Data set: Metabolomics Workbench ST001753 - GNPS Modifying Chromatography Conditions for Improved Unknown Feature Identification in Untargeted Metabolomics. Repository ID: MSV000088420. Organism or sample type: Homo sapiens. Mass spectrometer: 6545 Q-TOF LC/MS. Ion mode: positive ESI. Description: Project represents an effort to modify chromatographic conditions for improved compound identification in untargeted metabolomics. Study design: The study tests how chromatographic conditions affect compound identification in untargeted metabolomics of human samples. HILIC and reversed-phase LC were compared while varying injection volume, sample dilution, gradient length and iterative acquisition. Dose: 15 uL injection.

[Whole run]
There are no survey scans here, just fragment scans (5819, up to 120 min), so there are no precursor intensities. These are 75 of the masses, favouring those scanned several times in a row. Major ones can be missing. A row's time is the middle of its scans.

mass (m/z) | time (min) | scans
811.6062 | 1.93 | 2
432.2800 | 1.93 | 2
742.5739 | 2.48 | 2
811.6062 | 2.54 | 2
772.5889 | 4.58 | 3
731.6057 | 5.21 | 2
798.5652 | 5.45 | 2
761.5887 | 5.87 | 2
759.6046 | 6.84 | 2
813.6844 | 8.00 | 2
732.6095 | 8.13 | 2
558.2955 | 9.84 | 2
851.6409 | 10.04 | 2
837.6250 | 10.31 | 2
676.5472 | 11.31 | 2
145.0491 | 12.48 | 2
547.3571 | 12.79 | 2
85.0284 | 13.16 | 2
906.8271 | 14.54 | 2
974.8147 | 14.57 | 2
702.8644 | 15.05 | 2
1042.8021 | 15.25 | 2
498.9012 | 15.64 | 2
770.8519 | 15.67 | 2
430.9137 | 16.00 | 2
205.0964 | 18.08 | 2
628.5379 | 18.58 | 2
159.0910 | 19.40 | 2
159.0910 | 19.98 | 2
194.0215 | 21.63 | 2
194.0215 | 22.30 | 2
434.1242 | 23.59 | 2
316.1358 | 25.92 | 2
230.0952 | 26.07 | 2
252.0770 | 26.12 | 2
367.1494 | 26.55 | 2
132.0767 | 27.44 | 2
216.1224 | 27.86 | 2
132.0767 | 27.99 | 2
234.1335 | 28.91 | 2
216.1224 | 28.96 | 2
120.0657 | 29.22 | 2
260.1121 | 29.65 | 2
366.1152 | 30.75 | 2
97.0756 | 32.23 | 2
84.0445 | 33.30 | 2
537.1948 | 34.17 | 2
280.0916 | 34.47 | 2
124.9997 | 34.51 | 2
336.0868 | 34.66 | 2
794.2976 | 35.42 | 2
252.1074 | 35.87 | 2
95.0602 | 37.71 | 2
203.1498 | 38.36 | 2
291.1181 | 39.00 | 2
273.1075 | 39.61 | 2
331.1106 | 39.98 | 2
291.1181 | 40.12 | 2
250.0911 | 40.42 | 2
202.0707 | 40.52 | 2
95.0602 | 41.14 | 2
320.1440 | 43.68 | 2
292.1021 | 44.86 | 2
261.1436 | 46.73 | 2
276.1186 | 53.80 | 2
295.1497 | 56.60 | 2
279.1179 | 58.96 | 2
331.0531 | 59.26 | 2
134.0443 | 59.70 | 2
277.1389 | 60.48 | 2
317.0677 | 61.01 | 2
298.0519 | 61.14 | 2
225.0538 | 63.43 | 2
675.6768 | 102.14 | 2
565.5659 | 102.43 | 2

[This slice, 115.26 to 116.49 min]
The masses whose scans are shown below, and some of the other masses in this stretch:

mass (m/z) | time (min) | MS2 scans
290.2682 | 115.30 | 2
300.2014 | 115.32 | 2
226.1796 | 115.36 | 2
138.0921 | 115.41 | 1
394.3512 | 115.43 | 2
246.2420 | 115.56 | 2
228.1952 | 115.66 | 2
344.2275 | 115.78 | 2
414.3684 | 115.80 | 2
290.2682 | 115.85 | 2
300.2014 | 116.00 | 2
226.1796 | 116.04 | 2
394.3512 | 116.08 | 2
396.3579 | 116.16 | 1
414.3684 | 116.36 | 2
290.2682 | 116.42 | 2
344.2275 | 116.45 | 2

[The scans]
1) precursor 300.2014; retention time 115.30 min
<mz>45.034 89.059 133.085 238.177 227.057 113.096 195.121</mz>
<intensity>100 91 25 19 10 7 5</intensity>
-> Fragment formulas: 133.085 C6H13O3+, 113.096 C7H13O+, 89.059 C4H9O2+, 45.034 C2H5O+. [M+NH4]+ of C12H26O7, probably Hexaethylene glycol, OCCOCCOCCOCCOCCOCCO.
Candidates for C12H26O7 [M+NH4]+, with the chance of each:
- Hexaethylene glycol, OCCOCCOCCOCCOCCOCCO (0.90)
- other (0.10)

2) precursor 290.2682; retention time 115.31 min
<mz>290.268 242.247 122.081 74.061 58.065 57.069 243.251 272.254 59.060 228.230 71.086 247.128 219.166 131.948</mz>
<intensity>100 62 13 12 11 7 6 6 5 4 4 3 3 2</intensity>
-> [M+H]+ of C16H35NO3; a weak lead is N,N-bis(2-hydroxyethyl)dodecan-1-amine oxide, CCCCCCCCCCCC[N+]([O-])(CCO)CCO or something close to it.
Candidates for C16H35NO3 [M+H]+, with the chance of each:
- N,N-bis(2-hydroxyethyl)dodecan-1-amine oxide, CCCCCCCCCCCC[N+]([O-])(CCO)CCO (0.30)
- other (0.70)

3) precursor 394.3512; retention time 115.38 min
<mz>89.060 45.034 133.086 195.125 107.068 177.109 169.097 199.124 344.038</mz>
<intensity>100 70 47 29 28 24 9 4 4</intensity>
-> Likely formula C21H44O5 ([M+NH4]+, ion C21H48NO5+). This scan alone may not settle the call.
Candidates for C21H44O5 [M+NH4]+, with the chance of each:
- 2-[2-[2-(2-tridecoxyethoxy)ethoxy]ethoxy]ethanol, CCCCCCCCCCCCCOCCOCCOCCOCCO (0.12)
- 2-[2-[2-(2-tridecan-7-yloxyethoxy)ethoxy]ethoxy]ethanol, CCCCCCC(CCCCCC)OCCOCCOCCOCCO (0.06)
- CCCCCCCCCCCC(C)OCCOCCOCCOCCO (in silico) (0.04)
- other (0.78)

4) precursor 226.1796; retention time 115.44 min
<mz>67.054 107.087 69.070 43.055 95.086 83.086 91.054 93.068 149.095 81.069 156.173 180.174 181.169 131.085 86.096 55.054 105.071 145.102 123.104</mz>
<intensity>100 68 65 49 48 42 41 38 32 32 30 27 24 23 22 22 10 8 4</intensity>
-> Losses from the precursor: CH2O2 to 180.174. Likely formula C13H23NO2 ([M+H]+, ion C13H24NO2+).

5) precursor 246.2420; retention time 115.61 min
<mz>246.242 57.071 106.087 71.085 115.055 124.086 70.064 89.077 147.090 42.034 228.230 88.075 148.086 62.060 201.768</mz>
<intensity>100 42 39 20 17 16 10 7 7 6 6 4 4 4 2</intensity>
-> Composition C14H32NO2+; not identified further. This scan alone may not settle the call.

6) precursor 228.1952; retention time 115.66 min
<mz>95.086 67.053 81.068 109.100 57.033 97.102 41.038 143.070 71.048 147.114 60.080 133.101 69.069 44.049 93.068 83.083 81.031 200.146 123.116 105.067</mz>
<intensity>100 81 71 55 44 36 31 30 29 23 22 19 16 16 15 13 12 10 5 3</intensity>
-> Composition C13H26NO2+; not identified further. This scan alone may not settle the call.
Candidates for C13H25NO2 [M+H]+, with the chance of each:
- 13-aminotridec-8-enoic acid, NCCCCC=CCCCCCCC(=O)O (0.32)
- other (0.68)

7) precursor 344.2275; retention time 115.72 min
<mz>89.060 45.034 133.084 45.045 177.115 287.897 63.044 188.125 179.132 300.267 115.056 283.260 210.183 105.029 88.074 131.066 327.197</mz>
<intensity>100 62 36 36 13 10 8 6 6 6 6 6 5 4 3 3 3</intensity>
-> Fragments with one fitting formula: 89.060 C4H9O2+, 63.044 C2H7O2+, 45.034 C2H5O+. Possible markers: 89.060 (polyethylene glycol unit).

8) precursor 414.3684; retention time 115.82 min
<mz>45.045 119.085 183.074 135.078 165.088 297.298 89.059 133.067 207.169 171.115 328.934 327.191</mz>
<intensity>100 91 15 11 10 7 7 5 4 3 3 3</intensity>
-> Fragments with one fitting formula: 89.059 C4H9O2+. Tentative formulas, best first: C23H48N3O3+ 0.14.

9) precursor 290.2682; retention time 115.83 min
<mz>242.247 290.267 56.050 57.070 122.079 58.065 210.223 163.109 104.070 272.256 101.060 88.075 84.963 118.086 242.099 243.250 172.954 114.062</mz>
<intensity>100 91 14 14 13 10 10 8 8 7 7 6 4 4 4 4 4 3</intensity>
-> [M+H]+ of C16H35NO3; a weak lead is N,N-bis(2-hydroxyethyl)dodecan-1-amine oxide, CCCCCCCCCCCC[N+]([O-])(CCO)CCO or something close to it. Likely class: Organonitrogen compounds.

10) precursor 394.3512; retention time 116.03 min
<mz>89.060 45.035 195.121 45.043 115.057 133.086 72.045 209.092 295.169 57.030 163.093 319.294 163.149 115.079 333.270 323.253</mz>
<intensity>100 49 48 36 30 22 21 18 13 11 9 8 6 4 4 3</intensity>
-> Best ion formula, uncertain: C21H48NO5+. The call may need more than this one scan.

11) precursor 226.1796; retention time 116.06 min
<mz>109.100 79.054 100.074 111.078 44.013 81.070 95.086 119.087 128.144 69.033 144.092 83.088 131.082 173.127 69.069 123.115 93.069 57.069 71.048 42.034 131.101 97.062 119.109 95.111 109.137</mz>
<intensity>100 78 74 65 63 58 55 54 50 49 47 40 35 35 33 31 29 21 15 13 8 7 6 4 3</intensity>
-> Peaks explained: 109.100 C8H13+, 81.070 C6H9+, 79.054 C6H7+, 44.013 CH2NO+. Best ion formula, uncertain: C13H24NO2+.

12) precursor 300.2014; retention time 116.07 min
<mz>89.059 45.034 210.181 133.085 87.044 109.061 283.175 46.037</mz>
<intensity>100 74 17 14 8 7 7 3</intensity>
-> Assigned product ions: 133.085 C6H13O3+, 89.059 C4H9O2+, 87.044 C4H7O2+, 45.034 C2H5O+. [M+NH4]+ of C12H26O7, probably Hexaethylene glycol, OCCOCCOCCOCCOCCOCCO.
Candidates for C12H26O7 [M+NH4]+, with the chance of each:
- Hexaethylene glycol, OCCOCCOCCOCCOCCOCCO (0.89)
- other (0.11)

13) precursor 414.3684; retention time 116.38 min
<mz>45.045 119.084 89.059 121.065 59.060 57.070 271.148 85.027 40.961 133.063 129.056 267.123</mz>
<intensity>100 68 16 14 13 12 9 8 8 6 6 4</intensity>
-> Fragments with one fitting formula: 89.059 C4H9O2+, 59.060 C2H7N2+, 57.070 C4H9+. Possible markers: 89.059 (polyethylene glycol unit).

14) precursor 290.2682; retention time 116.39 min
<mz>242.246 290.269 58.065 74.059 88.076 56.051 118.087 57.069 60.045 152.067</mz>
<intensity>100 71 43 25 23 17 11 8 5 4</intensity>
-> [M+H]+ of C16H35NO3; a weak lead is N,N-bis(2-hydroxyethyl)dodecan-1-amine oxide, CCCCCCCCCCCC[N+]([O-])(CCO)CCO or something close to it. Likely class: Organonitrogen compounds.
Candidates for C16H35NO3 [M+H]+, with the chance of each:
- N,N-bis(2-hydroxyethyl)dodecan-1-amine oxide, CCCCCCCCCCCC[N+]([O-])(CCO)CCO (0.30)
- other (0.70)

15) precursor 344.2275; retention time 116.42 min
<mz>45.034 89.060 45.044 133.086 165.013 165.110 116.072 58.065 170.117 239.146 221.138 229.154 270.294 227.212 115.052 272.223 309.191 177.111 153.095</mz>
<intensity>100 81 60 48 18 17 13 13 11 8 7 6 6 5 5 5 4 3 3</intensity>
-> [M+NH4]+ of C14H30O8; best candidate, uncertain: heptaethylene glycol, OCCOCCOCCOCCOCCOCCOCCO. Another ion of the same compound would help confirm this.

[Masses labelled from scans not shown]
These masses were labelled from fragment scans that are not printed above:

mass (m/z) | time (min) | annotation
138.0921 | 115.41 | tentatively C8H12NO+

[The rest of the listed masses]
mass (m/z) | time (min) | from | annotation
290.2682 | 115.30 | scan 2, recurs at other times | tentatively N,N-bis(2-hydroxyethyl)dodecan-1-amine oxide or an isomer, C16H35NO3 [M+H]+, usually a lab contaminant (perhaps background, or a peak's tail)
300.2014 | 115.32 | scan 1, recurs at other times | likely Hexaethylene glycol, C12H26O7 [M+NH4]+, usually a lab contaminant (perhaps background, or a peak's tail)
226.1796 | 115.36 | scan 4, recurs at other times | probably C13H23NO2 [M+H]+ (perhaps background, or a peak's tail)
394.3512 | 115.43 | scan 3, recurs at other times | probably C21H44O5 [M+NH4]+ (perhaps background, or a peak's tail)
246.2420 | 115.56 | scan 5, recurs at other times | probably C14H32NO2+ (perhaps background, or a peak's tail)
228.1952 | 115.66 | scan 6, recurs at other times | probably C13H26NO2+ (perhaps background, or a peak's tail)
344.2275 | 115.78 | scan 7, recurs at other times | no label (perhaps background, or a peak's tail)
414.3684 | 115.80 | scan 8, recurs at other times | no label (perhaps background, or a peak's tail)
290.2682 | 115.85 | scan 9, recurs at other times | tentatively N,N-bis(2-hydroxyethyl)dodecan-1-amine oxide or an isomer, C16H35NO3 [M+H]+, usually a lab contaminant (perhaps background, or a peak's tail)
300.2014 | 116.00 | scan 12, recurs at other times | likely Hexaethylene glycol, C12H26O7 [M+NH4]+, usually a lab contaminant (perhaps background, or a peak's tail)
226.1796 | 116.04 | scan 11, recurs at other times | tentatively C13H24NO2+ (perhaps background, or a peak's tail)
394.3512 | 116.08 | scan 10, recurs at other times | tentatively C21H48NO5+ (perhaps background, or a peak's tail)
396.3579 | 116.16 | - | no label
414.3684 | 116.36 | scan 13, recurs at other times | no label (perhaps background, or a peak's tail)
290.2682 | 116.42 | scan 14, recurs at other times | tentatively N,N-bis(2-hydroxyethyl)dodecan-1-amine oxide or an isomer, C16H35NO3 [M+H]+, usually a lab contaminant (perhaps background, or a peak's tail)
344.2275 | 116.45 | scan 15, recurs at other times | tentatively heptaethylene glycol, C14H30O8 [M+NH4]+, usually a lab contaminant (perhaps background, or a peak's tail)